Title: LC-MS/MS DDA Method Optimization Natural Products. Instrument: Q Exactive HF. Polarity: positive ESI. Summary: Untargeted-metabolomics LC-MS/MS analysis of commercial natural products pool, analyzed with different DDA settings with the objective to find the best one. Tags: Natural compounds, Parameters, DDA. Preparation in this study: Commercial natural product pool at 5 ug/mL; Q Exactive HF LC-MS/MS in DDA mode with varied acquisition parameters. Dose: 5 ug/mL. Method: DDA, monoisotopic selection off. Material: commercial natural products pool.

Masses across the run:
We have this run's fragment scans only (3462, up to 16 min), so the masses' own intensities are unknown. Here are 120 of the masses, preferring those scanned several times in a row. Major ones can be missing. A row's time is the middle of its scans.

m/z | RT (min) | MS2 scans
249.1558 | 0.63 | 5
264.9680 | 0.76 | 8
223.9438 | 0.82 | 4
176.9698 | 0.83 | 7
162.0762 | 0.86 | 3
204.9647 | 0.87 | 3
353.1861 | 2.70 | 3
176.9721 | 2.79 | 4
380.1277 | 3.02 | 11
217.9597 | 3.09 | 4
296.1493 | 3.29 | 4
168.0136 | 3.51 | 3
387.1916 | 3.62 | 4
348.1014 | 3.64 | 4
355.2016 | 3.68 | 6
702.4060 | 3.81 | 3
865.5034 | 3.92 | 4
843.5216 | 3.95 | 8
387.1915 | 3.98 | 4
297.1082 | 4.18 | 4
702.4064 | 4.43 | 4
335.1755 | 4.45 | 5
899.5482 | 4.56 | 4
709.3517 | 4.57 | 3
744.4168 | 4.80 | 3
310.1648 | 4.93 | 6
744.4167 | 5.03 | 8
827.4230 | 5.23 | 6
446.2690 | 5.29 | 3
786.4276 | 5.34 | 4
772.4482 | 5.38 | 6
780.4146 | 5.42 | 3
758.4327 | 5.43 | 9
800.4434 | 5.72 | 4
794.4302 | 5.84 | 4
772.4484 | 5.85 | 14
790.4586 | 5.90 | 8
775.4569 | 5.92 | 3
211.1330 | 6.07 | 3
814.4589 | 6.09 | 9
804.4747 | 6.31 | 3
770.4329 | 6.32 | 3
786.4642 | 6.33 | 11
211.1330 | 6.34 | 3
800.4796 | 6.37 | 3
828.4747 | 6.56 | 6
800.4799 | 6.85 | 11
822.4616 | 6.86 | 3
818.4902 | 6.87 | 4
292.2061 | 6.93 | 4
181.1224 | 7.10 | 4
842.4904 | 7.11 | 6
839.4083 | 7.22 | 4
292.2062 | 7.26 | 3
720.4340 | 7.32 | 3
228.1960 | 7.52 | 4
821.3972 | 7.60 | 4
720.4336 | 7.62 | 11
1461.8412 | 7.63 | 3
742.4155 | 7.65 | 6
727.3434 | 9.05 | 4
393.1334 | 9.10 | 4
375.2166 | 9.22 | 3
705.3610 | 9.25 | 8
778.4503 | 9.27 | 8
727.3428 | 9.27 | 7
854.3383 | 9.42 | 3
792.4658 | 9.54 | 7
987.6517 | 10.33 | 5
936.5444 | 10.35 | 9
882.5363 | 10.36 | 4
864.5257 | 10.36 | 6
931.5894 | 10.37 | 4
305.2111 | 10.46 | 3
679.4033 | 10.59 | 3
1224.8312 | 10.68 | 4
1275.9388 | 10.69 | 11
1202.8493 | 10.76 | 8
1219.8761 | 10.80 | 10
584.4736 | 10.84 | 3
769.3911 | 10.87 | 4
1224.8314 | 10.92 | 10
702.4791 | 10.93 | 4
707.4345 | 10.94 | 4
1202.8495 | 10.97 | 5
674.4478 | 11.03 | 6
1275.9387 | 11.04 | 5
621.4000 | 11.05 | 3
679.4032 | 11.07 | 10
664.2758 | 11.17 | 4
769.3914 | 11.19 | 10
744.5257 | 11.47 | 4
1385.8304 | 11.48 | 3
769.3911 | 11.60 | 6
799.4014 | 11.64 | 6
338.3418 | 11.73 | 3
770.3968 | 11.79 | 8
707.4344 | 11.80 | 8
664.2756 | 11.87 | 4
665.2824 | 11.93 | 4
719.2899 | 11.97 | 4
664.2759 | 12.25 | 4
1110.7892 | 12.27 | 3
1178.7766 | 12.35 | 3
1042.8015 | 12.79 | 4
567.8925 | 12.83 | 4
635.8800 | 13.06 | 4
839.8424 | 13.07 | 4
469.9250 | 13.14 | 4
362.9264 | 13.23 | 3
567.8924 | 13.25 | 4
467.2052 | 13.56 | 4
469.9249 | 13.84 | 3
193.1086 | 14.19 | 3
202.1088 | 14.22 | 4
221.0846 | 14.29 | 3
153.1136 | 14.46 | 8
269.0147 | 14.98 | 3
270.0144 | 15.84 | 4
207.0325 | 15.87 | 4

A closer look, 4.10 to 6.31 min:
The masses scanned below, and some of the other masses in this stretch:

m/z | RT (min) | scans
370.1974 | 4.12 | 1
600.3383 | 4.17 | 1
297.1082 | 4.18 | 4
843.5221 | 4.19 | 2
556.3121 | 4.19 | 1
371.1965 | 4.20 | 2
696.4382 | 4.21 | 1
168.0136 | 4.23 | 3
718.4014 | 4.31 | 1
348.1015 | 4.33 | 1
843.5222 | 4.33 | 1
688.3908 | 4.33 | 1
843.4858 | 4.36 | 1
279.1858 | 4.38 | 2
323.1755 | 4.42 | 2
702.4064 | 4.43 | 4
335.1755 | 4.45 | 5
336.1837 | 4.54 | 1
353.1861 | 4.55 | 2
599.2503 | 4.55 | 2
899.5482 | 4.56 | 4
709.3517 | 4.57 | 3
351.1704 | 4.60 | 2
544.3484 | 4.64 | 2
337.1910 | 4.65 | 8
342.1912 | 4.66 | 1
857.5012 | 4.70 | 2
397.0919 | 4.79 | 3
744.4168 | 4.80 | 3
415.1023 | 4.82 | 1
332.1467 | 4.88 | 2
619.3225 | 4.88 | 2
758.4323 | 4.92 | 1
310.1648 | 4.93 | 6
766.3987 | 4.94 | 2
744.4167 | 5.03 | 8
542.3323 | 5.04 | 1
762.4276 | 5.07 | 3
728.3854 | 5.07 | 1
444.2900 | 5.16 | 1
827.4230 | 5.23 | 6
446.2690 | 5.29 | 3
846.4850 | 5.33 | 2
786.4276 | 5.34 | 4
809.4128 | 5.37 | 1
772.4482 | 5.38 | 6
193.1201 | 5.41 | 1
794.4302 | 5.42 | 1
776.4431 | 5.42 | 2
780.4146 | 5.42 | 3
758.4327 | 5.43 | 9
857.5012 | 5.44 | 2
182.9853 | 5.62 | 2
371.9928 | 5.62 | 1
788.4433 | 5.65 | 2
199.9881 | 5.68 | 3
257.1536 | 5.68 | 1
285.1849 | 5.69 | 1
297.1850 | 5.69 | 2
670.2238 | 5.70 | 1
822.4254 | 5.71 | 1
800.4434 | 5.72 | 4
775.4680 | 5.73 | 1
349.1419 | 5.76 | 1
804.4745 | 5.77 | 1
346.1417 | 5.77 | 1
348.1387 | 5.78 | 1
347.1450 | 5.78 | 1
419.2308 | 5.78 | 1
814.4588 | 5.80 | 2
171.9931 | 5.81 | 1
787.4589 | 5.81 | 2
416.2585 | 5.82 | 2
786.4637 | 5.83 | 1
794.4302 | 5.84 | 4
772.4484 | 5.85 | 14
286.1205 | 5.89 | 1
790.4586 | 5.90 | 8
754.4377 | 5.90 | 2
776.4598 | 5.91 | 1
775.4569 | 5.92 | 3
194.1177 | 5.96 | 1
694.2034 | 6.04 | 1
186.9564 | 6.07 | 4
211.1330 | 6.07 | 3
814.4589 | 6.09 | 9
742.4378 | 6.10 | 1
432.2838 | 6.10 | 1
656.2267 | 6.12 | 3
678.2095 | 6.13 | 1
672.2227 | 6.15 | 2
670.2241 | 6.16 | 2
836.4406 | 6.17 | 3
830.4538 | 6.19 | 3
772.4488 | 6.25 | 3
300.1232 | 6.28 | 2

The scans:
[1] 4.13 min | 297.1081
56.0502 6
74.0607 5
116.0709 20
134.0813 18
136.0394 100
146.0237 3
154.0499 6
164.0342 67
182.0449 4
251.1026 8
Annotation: Formula C13H16N2O6, ion [M+H]+. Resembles methyl 2-[(3-formamido-2-hydroxybenzoyl)amino]-3-hydroxybutanoate (COC(=O)C(NC(=O)c1cccc(NC=O)c1O)C(C)O) but not peak for peak; possibly an isomer.
Peak formulas, by exact mass:
  251.1026 = C12H15N2O4+
  182.0449 = C8H8NO4+
  164.0342 = C8H6NO3+
  154.0499 = C7H8NO3+
  136.0394 = C7H6NO2+
  134.0813 = C5H12NO3+
  116.0709 = C5H10NO2+
  74.0607 = C3H8NO+

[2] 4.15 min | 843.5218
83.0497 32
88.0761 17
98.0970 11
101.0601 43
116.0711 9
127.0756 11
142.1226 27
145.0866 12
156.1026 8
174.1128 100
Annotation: [M+H]+, C43H74N2O14, COC1C(O)CC(=O)OC(C)CC=CC=CC(OC2CCC(N(C)C)C(C)O2)C(C)CC(CC=O)C1OC1OC(C)C(OC2CC(C)(O)C(O)C(C)O2)C(N(C)C)C1O, Spiramycin [level 2] A positional isomer or stereoisomer could give the same spectrum.
Peak formulas, by exact mass:
  174.1128 = C8H16NO3+
  156.1026 = C8H14NO2+
  145.0866 = C7H13O3+ from *C1CC(C)(O)C(O)C(C)O1
  142.1226 = C8H16NO+ from *C1CCC(N(C)C)C(C)O1
  127.0756 = C7H11O2+
  116.0711 = C5H10NO2+
  101.0601 = C5H9O2+
  98.0970 = C6H12N+
  88.0761 = C4H10NO+
  83.0497 = C5H7O+

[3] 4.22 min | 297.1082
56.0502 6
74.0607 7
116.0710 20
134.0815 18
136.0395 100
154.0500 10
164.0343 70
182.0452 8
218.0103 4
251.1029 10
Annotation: Level 3: C13H16N2O6 | [M+H]+ | methyl 2-[(3-formamido-2-hydroxybenzoyl)amino]-3-hydroxybutanoate or isomer | COC(=O)C(NC(=O)c1cccc(NC=O)c1O)C(C)O.
Peak formulas, by exact mass:
  251.1029 = C12H15N2O4+
  182.0452 = C8H8NO4+
  164.0343 = C8H6NO3+
  154.0500 = C7H8NO3+
  136.0395 = C7H6NO2+
  134.0815 = C5H12NO3+
  116.0710 = C5H10NO2+
  74.0607 = C3H8NO+

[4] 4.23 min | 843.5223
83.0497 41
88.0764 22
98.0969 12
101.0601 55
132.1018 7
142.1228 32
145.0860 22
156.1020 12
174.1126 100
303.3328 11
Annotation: C43H74N2O14, seen as [M+H]+. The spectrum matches Spiramycin, C1C=CC=CC(OC2CCC(N(C)C)C(C)O2)C(C)CC(CC=O)C(OC2OC(C)C(OC3CC(C)(O)C(O)C(C)O3)C(N(C)C)C2O)C(OC)C(O)CC(=O)OC1C (MSI level 2).
Peak formulas, by exact mass:
  174.1126 = C8H16NO3+
  156.1020 = C8H14NO2+
  145.0860 = C7H13O3+ from *C1CC(C)(O)C(O)C(C)O1
  142.1228 = C8H16NO+ from *C1CCC(N(C)C)C(C)O1
  132.1018 = C6H14NO2+
  101.0601 = C5H9O2+
  98.0969 = C6H12N+
  88.0764 = C4H10NO+
  83.0497 = C5H7O+

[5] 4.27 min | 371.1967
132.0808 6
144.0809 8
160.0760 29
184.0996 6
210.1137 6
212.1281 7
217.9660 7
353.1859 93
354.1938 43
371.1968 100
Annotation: Ion C21H27N2O4+, likely [M+H]+ of C21H26N2O4; structure open. Estimated probability 0.99. Likely class: Yohimbine alkaloids.
Peak formulas, by exact mass:
  371.1968 = C21H27N2O4+ precursor
  354.1938 = C21H26N2O3+•
  353.1859 = C21H25N2O3+
  212.1281 = C11H18NO3+
  210.1137 = C11H16NO3+
  160.0760 = C10H10NO+
  144.0809 = C10H10N+
  132.0808 = C9H10N+
Possible structures for C21H26N2O4 [M+H]+ (probability):
  COC(=O)C1C(O)CCC2CN3CCC4(O)C(=Nc5ccccc54)C3CC21: 0.27
  COC(=O)C1C(O)CCC2CN3CCc4c(n(O)c5ccccc45)C3CC21: 0.09
  Yohimbine beta-N-oxide, COC(=O)C1C(O)CCC2C[N+]3([O-])CCc4c([nH]c5ccccc45)C3CC21: 0.04
  not listed: 0.60

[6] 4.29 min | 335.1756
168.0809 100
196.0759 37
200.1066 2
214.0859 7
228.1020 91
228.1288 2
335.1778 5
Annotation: Ion C21H23N2O2+, likely [M+H]+ of C21H22N2O2; structure open. Estimated probability 0.86.
Peak formulas, by exact mass:
  335.1778 = C21H23N2O2+ precursor
  228.1020 = C14H14NO2+
  214.0859 = C13H12NO2+
  196.0759 = C13H10NO+
  168.0809 = C12H10N+
Possible structures (probability):
  C=C(C(=O)OC)c1[nH]c2ccccc2c1CC[n+]1cccc(CC)c1 as [M]+: 0.06
  Lochnericine, CCC12CC(C(=O)OC)=C3Nc4ccccc4C34CCN(CC3OC31)C42 as [M+H-H2O]+: 0.05
  C=CC12C=CCN3CCC4(C(=C(C(=O)OC)C1)Nc1ccccc14)C32 as [M+H]+: 0.04
  not listed: 0.85

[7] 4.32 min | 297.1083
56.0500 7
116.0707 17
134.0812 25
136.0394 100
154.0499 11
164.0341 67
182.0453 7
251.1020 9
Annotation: Formula C13H16N2O6, ion [M+H]+. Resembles methyl 2-[(3-formamido-2-hydroxybenzoyl)amino]-3-hydroxybutanoate (COC(=O)C(NC(=O)c1cccc(NC=O)c1O)C(C)O) but not peak for peak; possibly an isomer.
Peak formulas, by exact mass:
  182.0453 = C8H8NO4+
  164.0341 = C8H6NO3+
  154.0499 = C7H8NO3+
  136.0394 = C7H6NO2+
  134.0812 = C5H12NO3+
  116.0707 = C5H10NO2+

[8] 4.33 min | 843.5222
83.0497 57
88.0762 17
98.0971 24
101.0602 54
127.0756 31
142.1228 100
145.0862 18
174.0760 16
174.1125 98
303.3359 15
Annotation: Spiramycin, C43H74N2O14, [M+H]+, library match (level 2). SMILES COC1C(O)CC(=O)OC(C)CC=CC=CC(OC2CCC(N(C)C)C(C)O2)C(C)CC(CC=O)C1OC1OC(C)C(OC2CC(C)(O)C(O)C(C)O2)C(N(C)C)C1O A positional isomer or stereoisomer could give the same spectrum.
Peak formulas, by exact mass:
  174.1125 = C8H16NO3+
  145.0862 = C7H13O3+ from *C1CC(C)(O)C(O)C(C)O1
  142.1228 = C8H16NO+ from *C1CCC(N(C)C)C(C)O1
  127.0756 = C7H11O2+
  101.0602 = C5H9O2+
  98.0971 = C6H12N+
  88.0762 = C4H10NO+
  83.0497 = C5H7O+

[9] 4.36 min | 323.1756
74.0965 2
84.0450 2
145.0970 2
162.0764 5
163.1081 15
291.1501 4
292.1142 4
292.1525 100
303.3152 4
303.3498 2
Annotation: [M+H]+ of C20H22N2O2, probably Akuammicine, CC=C1CN2CCC34C(=C(C(=O)OC)C1CC23)Nc1ccccc14. Some main peaks are unassigned, so the spectrum may be mixed.

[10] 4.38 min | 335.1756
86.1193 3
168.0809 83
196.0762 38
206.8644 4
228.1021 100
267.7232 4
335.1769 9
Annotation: Ion C21H23N2O2+, likely [M+H]+ of C21H22N2O2; structure open. Estimated probability 0.86.
Peak formulas, by exact mass:
  335.1769 = C21H23N2O2+ precursor
  228.1021 = C14H14NO2+
  196.0762 = C13H10NO+
  168.0809 = C12H10N+
Possible structures (probability):
  C=C(C(=O)OC)c1[nH]c2ccccc2c1CC[n+]1cccc(CC)c1 as [M]+: 0.06
  Lochnericine, CCC12CC(C(=O)OC)=C3Nc4ccccc4C34CCN(CC3OC31)C42 as [M+H-H2O]+: 0.05
  C=CC12C=CCN3CCC4(C(=C(C(=O)OC)C1)Nc1ccccc14)C32 as [M+H]+: 0.04
  not listed: 0.85

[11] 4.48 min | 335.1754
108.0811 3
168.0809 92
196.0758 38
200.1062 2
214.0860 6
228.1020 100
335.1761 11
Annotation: Ion C21H23N2O2+, likely [M+H]+ of C21H22N2O2; structure open. Estimated probability 0.86.
Peak formulas, by exact mass:
  335.1761 = C21H23N2O2+ precursor
  228.1020 = C14H14NO2+
  214.0860 = C13H12NO2+
  196.0758 = C13H10NO+
  168.0809 = C12H10N+
Possible structures (probability):
  C=C(C(=O)OC)c1[nH]c2ccccc2c1CC[n+]1cccc(CC)c1 as [M]+: 0.06
  Lochnericine, CCC12CC(C(=O)OC)=C3Nc4ccccc4C34CCN(CC3OC31)C42 as [M+H-H2O]+: 0.05
  C=CC12C=CCN3CCC4(C(=C(C(=O)OC)C1)Nc1ccccc14)C32 as [M+H]+: 0.04
  not listed: 0.85

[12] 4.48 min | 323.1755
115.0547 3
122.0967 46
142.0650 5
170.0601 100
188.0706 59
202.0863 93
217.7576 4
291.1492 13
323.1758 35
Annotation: Ion C20H23N2O2+, likely [M+H]+ of C20H22N2O2; structure open. Estimated probability 0.99.
Peak formulas, by exact mass:
  323.1758 = C20H23N2O2+ precursor
  291.1492 = C19H19N2O+
  202.0863 = C12H12NO2+
  188.0706 = C11H10NO2+
  170.0601 = C11H8NO+
  142.0650 = C10H8N+
  122.0967 = C8H12N+
Possible structures for C20H22N2O2 [M+H]+ (probability):
  Akuammicine, CC=C1CN2CCC34C(=C(C(=O)OC)C1CC23)Nc1ccccc14: 0.38
  not listed: 0.62

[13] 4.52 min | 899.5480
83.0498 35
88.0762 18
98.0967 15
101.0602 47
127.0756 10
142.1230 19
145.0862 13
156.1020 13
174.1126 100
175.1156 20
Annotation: Ion C46H79N2O15+, likely [M+H]+ of C46H78N2O15; structure open. Estimated probability 0.92.
Peak formulas, by exact mass:
  174.1126 = C8H16NO3+
  156.1020 = C8H14NO2+
  145.0862 = C7H13O3+
  142.1230 = C8H16NO+
  127.0756 = C7H11O2+
  101.0602 = C5H9O2+
  98.0967 = C6H12N+
  88.0762 = C4H10NO+
  83.0498 = C5H7O+
Possible structures for C46H78N2O15 [M+H]+ (probability):
  Spiramycin III, CCC(=O)OC1CC(=O)OC(C)CC=CC=CC(OC2CCC(N(C)C)C(C)O2)C(C)CC(CC=O)C(OC2OC(C)C(OC3CC(C)(O)C(O)C(C)O3)C(N(C)C)C2O)C1OC: 0.48
  CCC(=O)OC1CC(=O)OC(C)CC=CC=CC(OC2CCC(N(C)C)C(C)O2)C(C)CC(OC=O)C(OC2OC(C)C(OC3CC(C)(O)C(O)C(C)O3)C(N(C)C)C2O)C1CC: 0.03
  CCC(=O)OC1C(OC2C(CC=O)CC(C)C(OC3CCC(N(C)C)C(C)O3)C=CC=CCC(C)OC(=O)CC(O)C2OC)OC(C)C(OC2CC(C)(O)C(O)C(C)O2)C1N(C)C: 0.03
  COC1C(OC(C)=O)CC(=O)OC(C)CC=CC=CC(OC2CCC(N(C)C)C(C)O2)C(C)CC(CC=O)C1OC1OC(C)C(OC2CC(C)(OC)C(O)C(C)O2)C(N(C)C)C1O (in silico): 0.03
  not listed: 0.43

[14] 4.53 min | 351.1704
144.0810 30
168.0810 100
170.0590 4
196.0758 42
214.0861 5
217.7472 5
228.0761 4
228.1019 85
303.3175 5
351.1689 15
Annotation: Ion C21H23N2O3+, likely [M+H]+ of C21H22N2O3; structure open. Estimated probability 0.89.
Peak formulas, by exact mass:
  351.1689 = C21H23N2O3+ precursor
  228.1019 = C14H14NO2+
  214.0861 = C13H12NO2+
  196.0758 = C13H10NO+
  168.0810 = C12H10N+
  144.0810 = C10H10N+

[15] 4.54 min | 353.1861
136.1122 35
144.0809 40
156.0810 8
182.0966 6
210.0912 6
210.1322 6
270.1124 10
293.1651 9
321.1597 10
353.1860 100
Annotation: Ion C21H25N2O3+, likely [M+H]+ of C21H24N2O3; structure open. Estimated probability 0.94.
Peak formulas, by exact mass:
  353.1860 = C21H25N2O3+ precursor
  321.1597 = C20H21N2O2+
  293.1651 = C19H21N2O+
  270.1124 = C16H16NO3+
  210.0912 = C14H12NO+
  182.0966 = C13H12N+
  156.0810 = C11H10N+
  144.0809 = C10H10N+
  136.1122 = C9H14N+
Possible structures for C21H24N2O3 [M+H]+ (probability):
  1,2-didehydro-3-hydroxy-2,3-dihydrotabersonine, CCC12C=CCN3CCC4(C(=Nc5ccccc54)C(O)(C(=O)OC)C1)C32: 0.38
  CCC1=CC2CN3CCC4(O)C(=Nc5ccccc54)C(C(=O)OC)(C2)C13: 0.05
  CCC12C=CCN3CCc4c([nH]c5ccccc45)C(C(=O)OC)(C1)OC32: 0.04
  not listed: 0.53

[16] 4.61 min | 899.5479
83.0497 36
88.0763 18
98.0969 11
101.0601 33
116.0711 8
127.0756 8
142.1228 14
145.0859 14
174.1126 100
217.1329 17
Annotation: Ion formula C46H79N2O15+; adduct and structure open. Estimated probability 1.00.
Peak formulas, by exact mass:
  174.1126 = C8H16NO3+
  145.0859 = C7H13O3+
  142.1228 = C8H16NO+
  127.0756 = C7H11O2+
  116.0711 = C5H10NO2+
  101.0601 = C5H9O2+
  98.0969 = C6H12N+
  88.0763 = C4H10NO+
  83.0497 = C5H7O+

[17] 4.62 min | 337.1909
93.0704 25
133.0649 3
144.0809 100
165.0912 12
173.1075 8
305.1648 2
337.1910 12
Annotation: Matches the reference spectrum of Catharanthine. Formula C21H24N2O2, ion [M+H]+, structure CCC1=CC2CN3CCc4c([nH]c5ccccc45)C(C(=O)OC)(C2)C13. Stereochemistry is not determined.
Peak formulas, by exact mass:
  337.1910 = C21H25N2O2+ precursor
  305.1648 = C20H21N2O+
  173.1075 = C11H13N2+
  165.0912 = C10H13O2+
  144.0809 = C10H10N+
  133.0649 = C9H9O+
  93.0704 = C7H9+

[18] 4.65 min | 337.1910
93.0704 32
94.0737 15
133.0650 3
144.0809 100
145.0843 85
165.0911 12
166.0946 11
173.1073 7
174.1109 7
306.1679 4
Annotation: Catharanthine, C21H24N2O2, [M+H]+, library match (level 2). SMILES CCC1=CC2CN3CCc4c([nH]c5ccccc45)C(C(=O)OC)(C2)C13.
Peak formulas, by exact mass:
  173.1073 = C11H13N2+
  165.0911 = C10H13O2+
  144.0809 = C10H10N+
  133.0650 = C9H9O+
  93.0704 = C7H9+

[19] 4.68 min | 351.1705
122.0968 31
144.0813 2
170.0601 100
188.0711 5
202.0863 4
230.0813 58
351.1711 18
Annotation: Ion formula C21H23N2O3+; adduct and structure open. Estimated probability 0.99.
Peak formulas, by exact mass:
  351.1711 = C21H23N2O3+ precursor
  230.0813 = C13H12NO3+
  188.0711 = C11H10NO2+
  170.0601 = C11H8NO+
  122.0968 = C8H12N+

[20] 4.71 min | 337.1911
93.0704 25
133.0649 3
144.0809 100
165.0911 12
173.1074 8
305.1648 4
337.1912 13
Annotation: Catharanthine, C21H24N2O2, [M+H]+, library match (level 2). SMILES CCC1=CC2CN3CCc4c([nH]c5ccccc45)C(C(=O)OC)(C2)C13.
Peak formulas, by exact mass:
  337.1912 = C21H25N2O2+ precursor
  305.1648 = C20H21N2O+
  173.1074 = C11H13N2+
  165.0911 = C10H13O2+
  144.0809 = C10H10N+
  133.0649 = C9H9O+
  93.0704 = C7H9+

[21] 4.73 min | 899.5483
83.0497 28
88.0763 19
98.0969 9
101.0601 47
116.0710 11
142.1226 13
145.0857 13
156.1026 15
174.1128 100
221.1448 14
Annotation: Ion C46H79N2O15+, likely [M+H]+ of C46H78N2O15; structure open. Estimated probability 0.91. Likely class: Organooxygen compounds.
Peak formulas, by exact mass:
  174.1128 = C8H16NO3+
  156.1026 = C8H14NO2+
  145.0857 = C7H13O3+
  142.1226 = C8H16NO+
  116.0710 = C5H10NO2+
  101.0601 = C5H9O2+
  98.0969 = C6H12N+
  88.0763 = C4H10NO+
  83.0497 = C5H7O+
Possible structures for C46H78N2O15 [M+H]+ (probability):
  Spiramycin III, CCC(=O)OC1CC(=O)OC(C)CC=CC=CC(OC2CCC(N(C)C)C(C)O2)C(C)CC(CC=O)C(OC2OC(C)C(OC3CC(C)(O)C(O)C(C)O3)C(N(C)C)C2O)C1OC: 0.48
  CCC(=O)OC1CC(=O)OC(C)CC=CC=CC(OC2CCC(N(C)C)C(C)O2)C(C)CC(OC=O)C(OC2OC(C)C(OC3CC(C)(O)C(O)C(C)O3)C(N(C)C)C2O)C1CC: 0.03
  CCC(=O)OC1C(OC2C(CC=O)CC(C)C(OC3CCC(N(C)C)C(C)O3)C=CC=CCC(C)OC(=O)CC(O)C2OC)OC(C)C(OC2CC(C)(O)C(O)C(C)O2)C1N(C)C: 0.03
  COC1C(OC(C)=O)CC(=O)OC(C)CC=CC=CC(OC2CCC(N(C)C)C(C)O2)C(C)CC(CC=O)C1OC1OC(C)C(OC2CC(C)(OC)C(O)C(C)O2)C(N(C)C)C1O (in silico): 0.03
  not listed: 0.43

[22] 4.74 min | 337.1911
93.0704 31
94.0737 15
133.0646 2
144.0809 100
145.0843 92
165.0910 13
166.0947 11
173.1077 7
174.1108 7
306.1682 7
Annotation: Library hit: Catharanthine; C21H24N2O2; [M+H]+; CCC1=CC2CN3CCc4c([nH]c5ccccc45)C(C(=O)OC)(C2)C13. Regioisomers cannot be ruled out by MS2.
Peak formulas, by exact mass:
  173.1077 = C11H13N2+
  165.0910 = C10H13O2+
  144.0809 = C10H10N+
  133.0646 = C9H9O+
  93.0704 = C7H9+

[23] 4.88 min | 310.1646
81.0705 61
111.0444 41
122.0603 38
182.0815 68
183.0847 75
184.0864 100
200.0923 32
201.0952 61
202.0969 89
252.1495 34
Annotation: Ion formula C16H24NO5+; adduct and structure open. This scan alone may not settle the call.

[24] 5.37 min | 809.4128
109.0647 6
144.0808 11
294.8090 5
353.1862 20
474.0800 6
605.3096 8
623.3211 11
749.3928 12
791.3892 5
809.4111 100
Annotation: Ion formula C39H63NNaO15+; adduct and structure open. What was isolated is the M+1 isotope of that ion.

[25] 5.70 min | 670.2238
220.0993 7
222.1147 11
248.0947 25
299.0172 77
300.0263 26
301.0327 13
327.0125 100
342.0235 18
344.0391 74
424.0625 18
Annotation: Ion C32H41BrN5O6+, likely [M+H]+ of C32H40BrN5O6; structure open. Estimated probability 0.84. Likely class: Ergoline and derivatives.
Peak formulas, by exact mass:
  424.0625 = C16H19BrN5O4+
  344.0391 = C16H15BrN3O+
  342.0235 = C16H13BrN3O+
  327.0125 = C16H12BrN2O+
  301.0327 = C13H7N3O6+•
  248.0947 = C16H12N2O+•
  222.1147 = C15H14N2+•
Possible structures for C32H40BrN5O6 [M+H]+ (probability):
  CC(C)CC1C(=O)N2CCCC2C2(O)OC(NC(=O)C3(O)C=C4c5cccc6[nH]c(Br)c(c56)CC4N(C)C3)(C(C)C)C(=O)N12: 0.29
  CC(C)CC1C(=O)N2CCCC2C2(O)OC(NC(=O)C3C=C4c5cccc6[nH]c(Br)c(c56)CC4[N+](C)([O-])C3)(C(C)C)C(=O)N12: 0.07
  CCC(C)C1C(=O)N2CCCC2C2(O)OC(NC(=O)C3(O)C=C4c5cccc6[nH]c(Br)c(c56)CC4N(C)C3)(C(C)C)C(=O)N12 (in silico): 0.04
  not listed: 0.60

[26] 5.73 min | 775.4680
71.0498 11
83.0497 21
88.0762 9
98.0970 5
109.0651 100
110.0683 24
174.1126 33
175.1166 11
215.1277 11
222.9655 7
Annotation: Tentative composition C39H68NO14+. What was isolated is the M+1 isotope of that ion. Estimated probability 0.56.

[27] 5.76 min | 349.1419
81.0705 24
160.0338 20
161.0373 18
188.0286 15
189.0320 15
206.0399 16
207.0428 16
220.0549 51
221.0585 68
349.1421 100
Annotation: Not annotated.

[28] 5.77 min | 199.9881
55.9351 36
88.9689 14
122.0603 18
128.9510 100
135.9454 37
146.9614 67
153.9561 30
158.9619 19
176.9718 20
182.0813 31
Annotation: Likely inorganic or metal-containing ion. Estimated probability 0.80.

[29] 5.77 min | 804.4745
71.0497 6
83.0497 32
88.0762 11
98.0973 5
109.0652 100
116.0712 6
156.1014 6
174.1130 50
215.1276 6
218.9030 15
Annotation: Ion C40H70NO15+, likely [M+H]+ of C40H69NO15; structure open. Estimated probability 0.88.
Peak formulas, by exact mass:
  215.1276 = C11H19O4+
  174.1130 = C8H16NO3+
  156.1014 = C8H14NO2+
  116.0712 = C5H10NO2+
  109.0652 = C7H9O+
  98.0973 = C6H12N+
  88.0762 = C4H10NO+
  83.0497 = C5H7O+
  71.0497 = C4H7O+

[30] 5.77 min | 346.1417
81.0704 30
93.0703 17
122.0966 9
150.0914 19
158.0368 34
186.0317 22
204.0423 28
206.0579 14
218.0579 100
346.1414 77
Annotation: Tentatively COC(=O)C1(C(O)C2C=CCCC2)NC(=O)C(CCCl)C1(C)O or a related isomer (C16H24ClNO5, [M+H]+). Estimated probability 0.52.
Peak formulas, by exact mass:
  346.1414 = C16H25ClNO5+ precursor
  218.0579 = C9H13ClNO3+
  206.0579 = C8H13ClNO3+
  204.0423 = C8H11ClNO3+
  186.0317 = C8H9ClNO2+
  158.0368 = C7H9ClNO+
  150.0914 = C9H12NO+
  122.0966 = C8H12N+
  93.0703 = C7H9+
  81.0704 = C6H9+
Possible structures for C16H24ClNO5 [M+H]+ (probability):
  COC(=O)C1(C(O)C2C=CCCC2)NC(=O)C(CCCl)C1(C)O: 0.42
  not listed: 0.58

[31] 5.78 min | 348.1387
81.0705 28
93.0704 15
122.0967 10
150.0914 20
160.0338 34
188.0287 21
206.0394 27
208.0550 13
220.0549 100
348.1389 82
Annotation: Tentative composition C16H25ClNO5+. What was isolated is the M+2 isotope of that ion.

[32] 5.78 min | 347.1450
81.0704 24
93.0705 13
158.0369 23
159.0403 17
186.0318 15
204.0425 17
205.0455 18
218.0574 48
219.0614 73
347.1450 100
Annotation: Tentative composition C16H25ClNO5+. What was isolated is the M+1 isotope of that ion.

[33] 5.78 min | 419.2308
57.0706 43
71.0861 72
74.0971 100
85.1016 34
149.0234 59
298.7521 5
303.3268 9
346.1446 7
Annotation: Small ions: 85.1016 C6H13+, 71.0861 C5H11+.

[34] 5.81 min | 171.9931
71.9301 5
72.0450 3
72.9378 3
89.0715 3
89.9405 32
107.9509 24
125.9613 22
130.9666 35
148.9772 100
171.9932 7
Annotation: Likely inorganic or metal-containing ion. Estimated probability 0.80.

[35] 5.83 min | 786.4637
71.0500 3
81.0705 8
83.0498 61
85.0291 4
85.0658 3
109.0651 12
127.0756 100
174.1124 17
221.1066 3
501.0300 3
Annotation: [M+H]+ of C40H67NO14; probably Turimycin H-5, COC1C(O)CC(=O)OC(C)CC=CC=CC(O)C(C)CC(CC=O)C1OC1OC(C)C(OC2CC(C)(O)C(OC(=O)CC(C)C)C(C)O2)C(N(C)C)C1O or a near isomer. Estimated probability 0.90.
Peak formulas, by exact mass:
  174.1124 = C8H16NO3+
  127.0756 = C7H11O2+
  109.0651 = C7H9O+
  83.0498 = C5H7O+
  81.0705 = C6H9+

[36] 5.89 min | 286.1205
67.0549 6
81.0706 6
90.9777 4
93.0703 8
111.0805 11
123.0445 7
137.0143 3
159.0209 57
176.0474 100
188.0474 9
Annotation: Candidate ion formulas, none certain: C13H21NO4P+ 0.55; C14H21ClNO3+ 0.10. If C13H21NO4P+: assigned product ions: 188.0474 C7H11NO3P+, 176.0474 C6H11NO3P+, 159.0209 C6H8O3P+, 111.0805 C7H11O+, 93.0703 C7H9+, 81.0706 C6H9+, 67.0549 C5H7+.

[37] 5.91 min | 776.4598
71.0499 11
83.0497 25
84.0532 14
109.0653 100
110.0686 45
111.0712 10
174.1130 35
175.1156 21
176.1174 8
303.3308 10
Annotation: Small ions: 174.1130 C8H16NO3+, 109.0653 C7H9O+, 83.0497 C5H7O+.

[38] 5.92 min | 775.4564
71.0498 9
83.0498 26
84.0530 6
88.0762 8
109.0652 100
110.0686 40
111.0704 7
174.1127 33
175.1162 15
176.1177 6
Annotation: Tentative composition C38H67N2O14+. Estimated probability 0.67.
Peak formulas, by exact mass:
  174.1127 = C8H16NO3+
  109.0652 = C7H9O+
  88.0762 = C4H10NO+
  83.0498 = C5H7O+
  71.0498 = C4H7O+
Possible structures for C38H63NO14 [M+NH4]+ (probability):
  Leucomycin A7, CCC(=O)OC1C(C)OC(OC2C(C)OC(OC3C(CC=O)CC(C)C(O)C=CC=CCC(C)OC(=O)CC(O)C3OC)C(O)C2N(C)C)CC1(C)O: 0.09
  CCCC(=O)OC1C(C)OC(OC2C(C)OC(OC3C(CC=O)CC(C)C(O)C=CC=CCC(C)OC(=O)CC(O)C3O)C(O)C2N(C)C)CC1(C)O (in silico): 0.04
  not listed: 0.87

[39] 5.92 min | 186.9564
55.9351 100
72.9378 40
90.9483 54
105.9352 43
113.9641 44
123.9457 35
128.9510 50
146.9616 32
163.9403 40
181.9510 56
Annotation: Likely inorganic or metal-containing ion. Estimated probability 0.80.

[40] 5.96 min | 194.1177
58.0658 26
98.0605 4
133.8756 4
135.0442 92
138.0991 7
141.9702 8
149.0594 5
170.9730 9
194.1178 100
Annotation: Tentatively (4-carboxyphenyl)methyl-trimethylazanium, C[N+](C)(C)Cc1ccc(C(=O)O)cc1 (C11H16NO2, [M]+). Estimated probability 0.56.
Peak formulas, by exact mass:
  194.1178 = C11H16NO2+ precursor
  149.0594 = C9H9O2+
  135.0442 = C8H7O2+
  98.0605 = C5H8NO+
  58.0658 = C3H8N+
Possible structures for C11H16NO2 [M]+ (probability):
  (4-carboxyphenyl)methyl-trimethylazanium, C[N+](C)(C)Cc1ccc(C(=O)O)cc1: 0.56
  (3-carboxyphenyl)methyl-trimethylazanium, C[N+](C)(C)Cc1cccc(C(=O)O)c1: 0.06
  not listed: 0.38

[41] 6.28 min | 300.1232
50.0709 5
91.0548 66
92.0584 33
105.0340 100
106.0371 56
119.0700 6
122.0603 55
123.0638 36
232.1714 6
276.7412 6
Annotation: Small ions: 122.0603 C7H8NO+, 91.0548 C7H7+. Often a marker: 91.0548 (benzyl or tropylium); isomers are possible.

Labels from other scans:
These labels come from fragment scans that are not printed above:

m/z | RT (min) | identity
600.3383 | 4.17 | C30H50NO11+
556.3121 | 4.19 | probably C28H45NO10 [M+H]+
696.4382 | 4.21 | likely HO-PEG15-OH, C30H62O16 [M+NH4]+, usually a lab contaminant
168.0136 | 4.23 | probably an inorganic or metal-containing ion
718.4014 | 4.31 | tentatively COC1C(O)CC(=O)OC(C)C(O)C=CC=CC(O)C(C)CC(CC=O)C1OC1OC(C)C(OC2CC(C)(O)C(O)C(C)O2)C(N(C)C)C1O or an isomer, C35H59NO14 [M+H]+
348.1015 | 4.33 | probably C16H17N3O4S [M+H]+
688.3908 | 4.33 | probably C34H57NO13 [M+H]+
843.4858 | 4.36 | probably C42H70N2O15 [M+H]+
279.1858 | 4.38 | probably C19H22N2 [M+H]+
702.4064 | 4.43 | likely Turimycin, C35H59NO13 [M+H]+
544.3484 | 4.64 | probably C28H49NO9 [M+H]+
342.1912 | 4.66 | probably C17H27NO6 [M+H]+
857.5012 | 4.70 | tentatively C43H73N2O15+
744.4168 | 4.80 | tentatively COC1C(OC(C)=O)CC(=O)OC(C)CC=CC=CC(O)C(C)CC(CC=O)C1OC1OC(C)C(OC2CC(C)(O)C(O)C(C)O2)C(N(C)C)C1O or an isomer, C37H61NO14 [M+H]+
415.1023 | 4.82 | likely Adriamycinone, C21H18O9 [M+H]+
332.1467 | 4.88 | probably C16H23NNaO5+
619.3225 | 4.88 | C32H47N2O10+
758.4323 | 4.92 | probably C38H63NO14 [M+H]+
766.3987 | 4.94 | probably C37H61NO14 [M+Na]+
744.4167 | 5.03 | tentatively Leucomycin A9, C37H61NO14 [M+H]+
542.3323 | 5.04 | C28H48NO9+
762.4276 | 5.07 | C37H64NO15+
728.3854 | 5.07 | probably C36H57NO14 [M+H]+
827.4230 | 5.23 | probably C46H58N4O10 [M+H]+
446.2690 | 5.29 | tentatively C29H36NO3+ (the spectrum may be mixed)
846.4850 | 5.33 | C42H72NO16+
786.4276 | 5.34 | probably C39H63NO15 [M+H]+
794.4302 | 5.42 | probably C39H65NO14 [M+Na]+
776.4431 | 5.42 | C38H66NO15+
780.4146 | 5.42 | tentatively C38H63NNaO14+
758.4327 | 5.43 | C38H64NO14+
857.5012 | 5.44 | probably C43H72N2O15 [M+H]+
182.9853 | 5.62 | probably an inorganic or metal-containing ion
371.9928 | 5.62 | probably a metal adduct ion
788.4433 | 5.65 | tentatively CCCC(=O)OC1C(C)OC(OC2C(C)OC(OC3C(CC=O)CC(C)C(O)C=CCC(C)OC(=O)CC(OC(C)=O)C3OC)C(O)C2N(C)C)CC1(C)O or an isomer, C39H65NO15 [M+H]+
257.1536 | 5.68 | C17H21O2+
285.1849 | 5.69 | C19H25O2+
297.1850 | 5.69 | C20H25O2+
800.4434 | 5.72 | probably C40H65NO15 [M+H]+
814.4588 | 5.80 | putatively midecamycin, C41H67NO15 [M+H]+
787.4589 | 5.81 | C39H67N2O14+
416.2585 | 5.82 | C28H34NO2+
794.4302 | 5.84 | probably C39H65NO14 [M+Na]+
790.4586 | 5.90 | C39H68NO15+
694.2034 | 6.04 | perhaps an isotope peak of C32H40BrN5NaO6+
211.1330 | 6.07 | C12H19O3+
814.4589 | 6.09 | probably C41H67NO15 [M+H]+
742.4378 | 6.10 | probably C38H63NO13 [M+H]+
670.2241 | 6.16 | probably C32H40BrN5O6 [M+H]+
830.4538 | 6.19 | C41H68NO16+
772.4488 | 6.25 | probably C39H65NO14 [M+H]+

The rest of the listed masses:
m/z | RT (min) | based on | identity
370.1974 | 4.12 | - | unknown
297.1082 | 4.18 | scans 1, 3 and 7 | tentatively methyl 2-[(3-formamido-2-hydroxybenzoyl)amino]-3-hydroxybutanoate or an isomer, C13H16N2O6 [M+H]+
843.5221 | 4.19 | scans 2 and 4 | putatively Spiramycin, C43H74N2O14 [M+H]+
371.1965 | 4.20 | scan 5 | probably C21H26N2O4 [M+H]+
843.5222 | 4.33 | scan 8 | putatively Spiramycin, C43H74N2O14 [M+H]+
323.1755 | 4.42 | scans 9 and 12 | likely Akuammicine, C20H22N2O2 [M+H]+ (the spectrum may be mixed)
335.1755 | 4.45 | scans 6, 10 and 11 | probably C21H22N2O2 [M+H]+
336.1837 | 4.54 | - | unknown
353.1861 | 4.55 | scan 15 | probably C21H24N2O3 [M+H]+
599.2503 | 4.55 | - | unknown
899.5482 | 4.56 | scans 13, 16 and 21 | probably C46H78N2O15 [M+H]+
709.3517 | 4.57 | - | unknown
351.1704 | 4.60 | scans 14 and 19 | probably C21H22N2O3 [M+H]+
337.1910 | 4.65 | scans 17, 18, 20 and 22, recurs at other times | putatively Catharanthine, C21H24N2O2 [M+H]+ (perhaps background, or a peak's tail)
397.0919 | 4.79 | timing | probably [M+H-H2O]+ of the molecule that gives 415.1023 (likely Adriamycinone)
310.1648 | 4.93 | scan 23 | probably C16H24NO5+
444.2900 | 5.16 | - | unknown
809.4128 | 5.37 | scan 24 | perhaps an isotope peak of C39H63NNaO15+
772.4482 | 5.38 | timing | probably [M+H]+ of the molecule that gives 794.4302 (C39H65NO14)
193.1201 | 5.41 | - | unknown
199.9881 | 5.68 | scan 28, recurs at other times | probably an inorganic or metal-containing ion (perhaps background, or a peak's tail)
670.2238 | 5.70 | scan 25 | probably C32H40BrN5O6 [M+H]+
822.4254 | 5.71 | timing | probably [M+Na]+ of the molecule that gives 800.4434 (C40H65NO15)
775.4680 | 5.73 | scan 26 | perhaps an isotope peak of C39H68NO14+
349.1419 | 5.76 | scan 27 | unknown
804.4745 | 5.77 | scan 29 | probably C40H69NO15 [M+H]+
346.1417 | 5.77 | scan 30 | tentatively COC(=O)C1(C(O)C2C=CCCC2)NC(=O)C(CCCl)C1(C)O or an isomer, C16H24ClNO5 [M+H]+
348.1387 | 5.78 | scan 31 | perhaps an isotope peak of C16H25ClNO5+
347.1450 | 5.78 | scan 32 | perhaps an isotope peak of C16H25ClNO5+
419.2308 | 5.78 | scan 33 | unknown
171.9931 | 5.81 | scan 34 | probably an inorganic or metal-containing ion
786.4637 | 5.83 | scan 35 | likely Turimycin H-5 or an isomer, C40H67NO14 [M+H]+
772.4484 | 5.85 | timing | probably [M+H]+ of the molecule that gives 794.4302 (C39H65NO14)
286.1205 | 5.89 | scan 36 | unknown
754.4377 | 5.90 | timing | probably [M+H-H2O]+ of the molecule that gives 794.4302 (C39H65NO14)
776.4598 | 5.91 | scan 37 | unknown
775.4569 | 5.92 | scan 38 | tentatively C38H67N2O14+
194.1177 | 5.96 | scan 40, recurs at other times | tentatively (4-carboxyphenyl)methyl-trimethylazanium, C11H16NO2 [M]+, usually a lab contaminant (perhaps background, or a peak's tail)
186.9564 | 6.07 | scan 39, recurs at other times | probably an inorganic or metal-containing ion (perhaps background, or a peak's tail)
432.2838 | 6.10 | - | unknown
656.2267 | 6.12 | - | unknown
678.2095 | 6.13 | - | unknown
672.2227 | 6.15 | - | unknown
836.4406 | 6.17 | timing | probably [M+Na]+ of the molecule that gives 814.4589 (C41H67NO15)
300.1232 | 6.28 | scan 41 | unknown

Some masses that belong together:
- At 4.82 min, 2 masses probably come from one molecule, likely Adriamycinone (C21H18O9): 415.1023 [M+H]+ and 397.0919 [M+H-H2O]+.
- At 5.42 min, 2 masses probably come from one molecule, C39H65NO14: 794.4302 [M+Na]+ and 772.4482 [M+H]+.
- At 5.72 min, 2 masses probably come from one molecule, C40H65NO15: 800.4434 [M+H]+ and 822.4254 [M+Na]+.
- At 5.84 min, 3 masses probably come from one molecule, C39H65NO14: 794.4302 [M+Na]+, 772.4484 [M+H]+ and 754.4377 [M+H-H2O]+.
- At 6.09 min, 2 masses probably come from one molecule, C41H67NO15: 814.4589 [M+H]+ and 836.4406 [M+Na]+.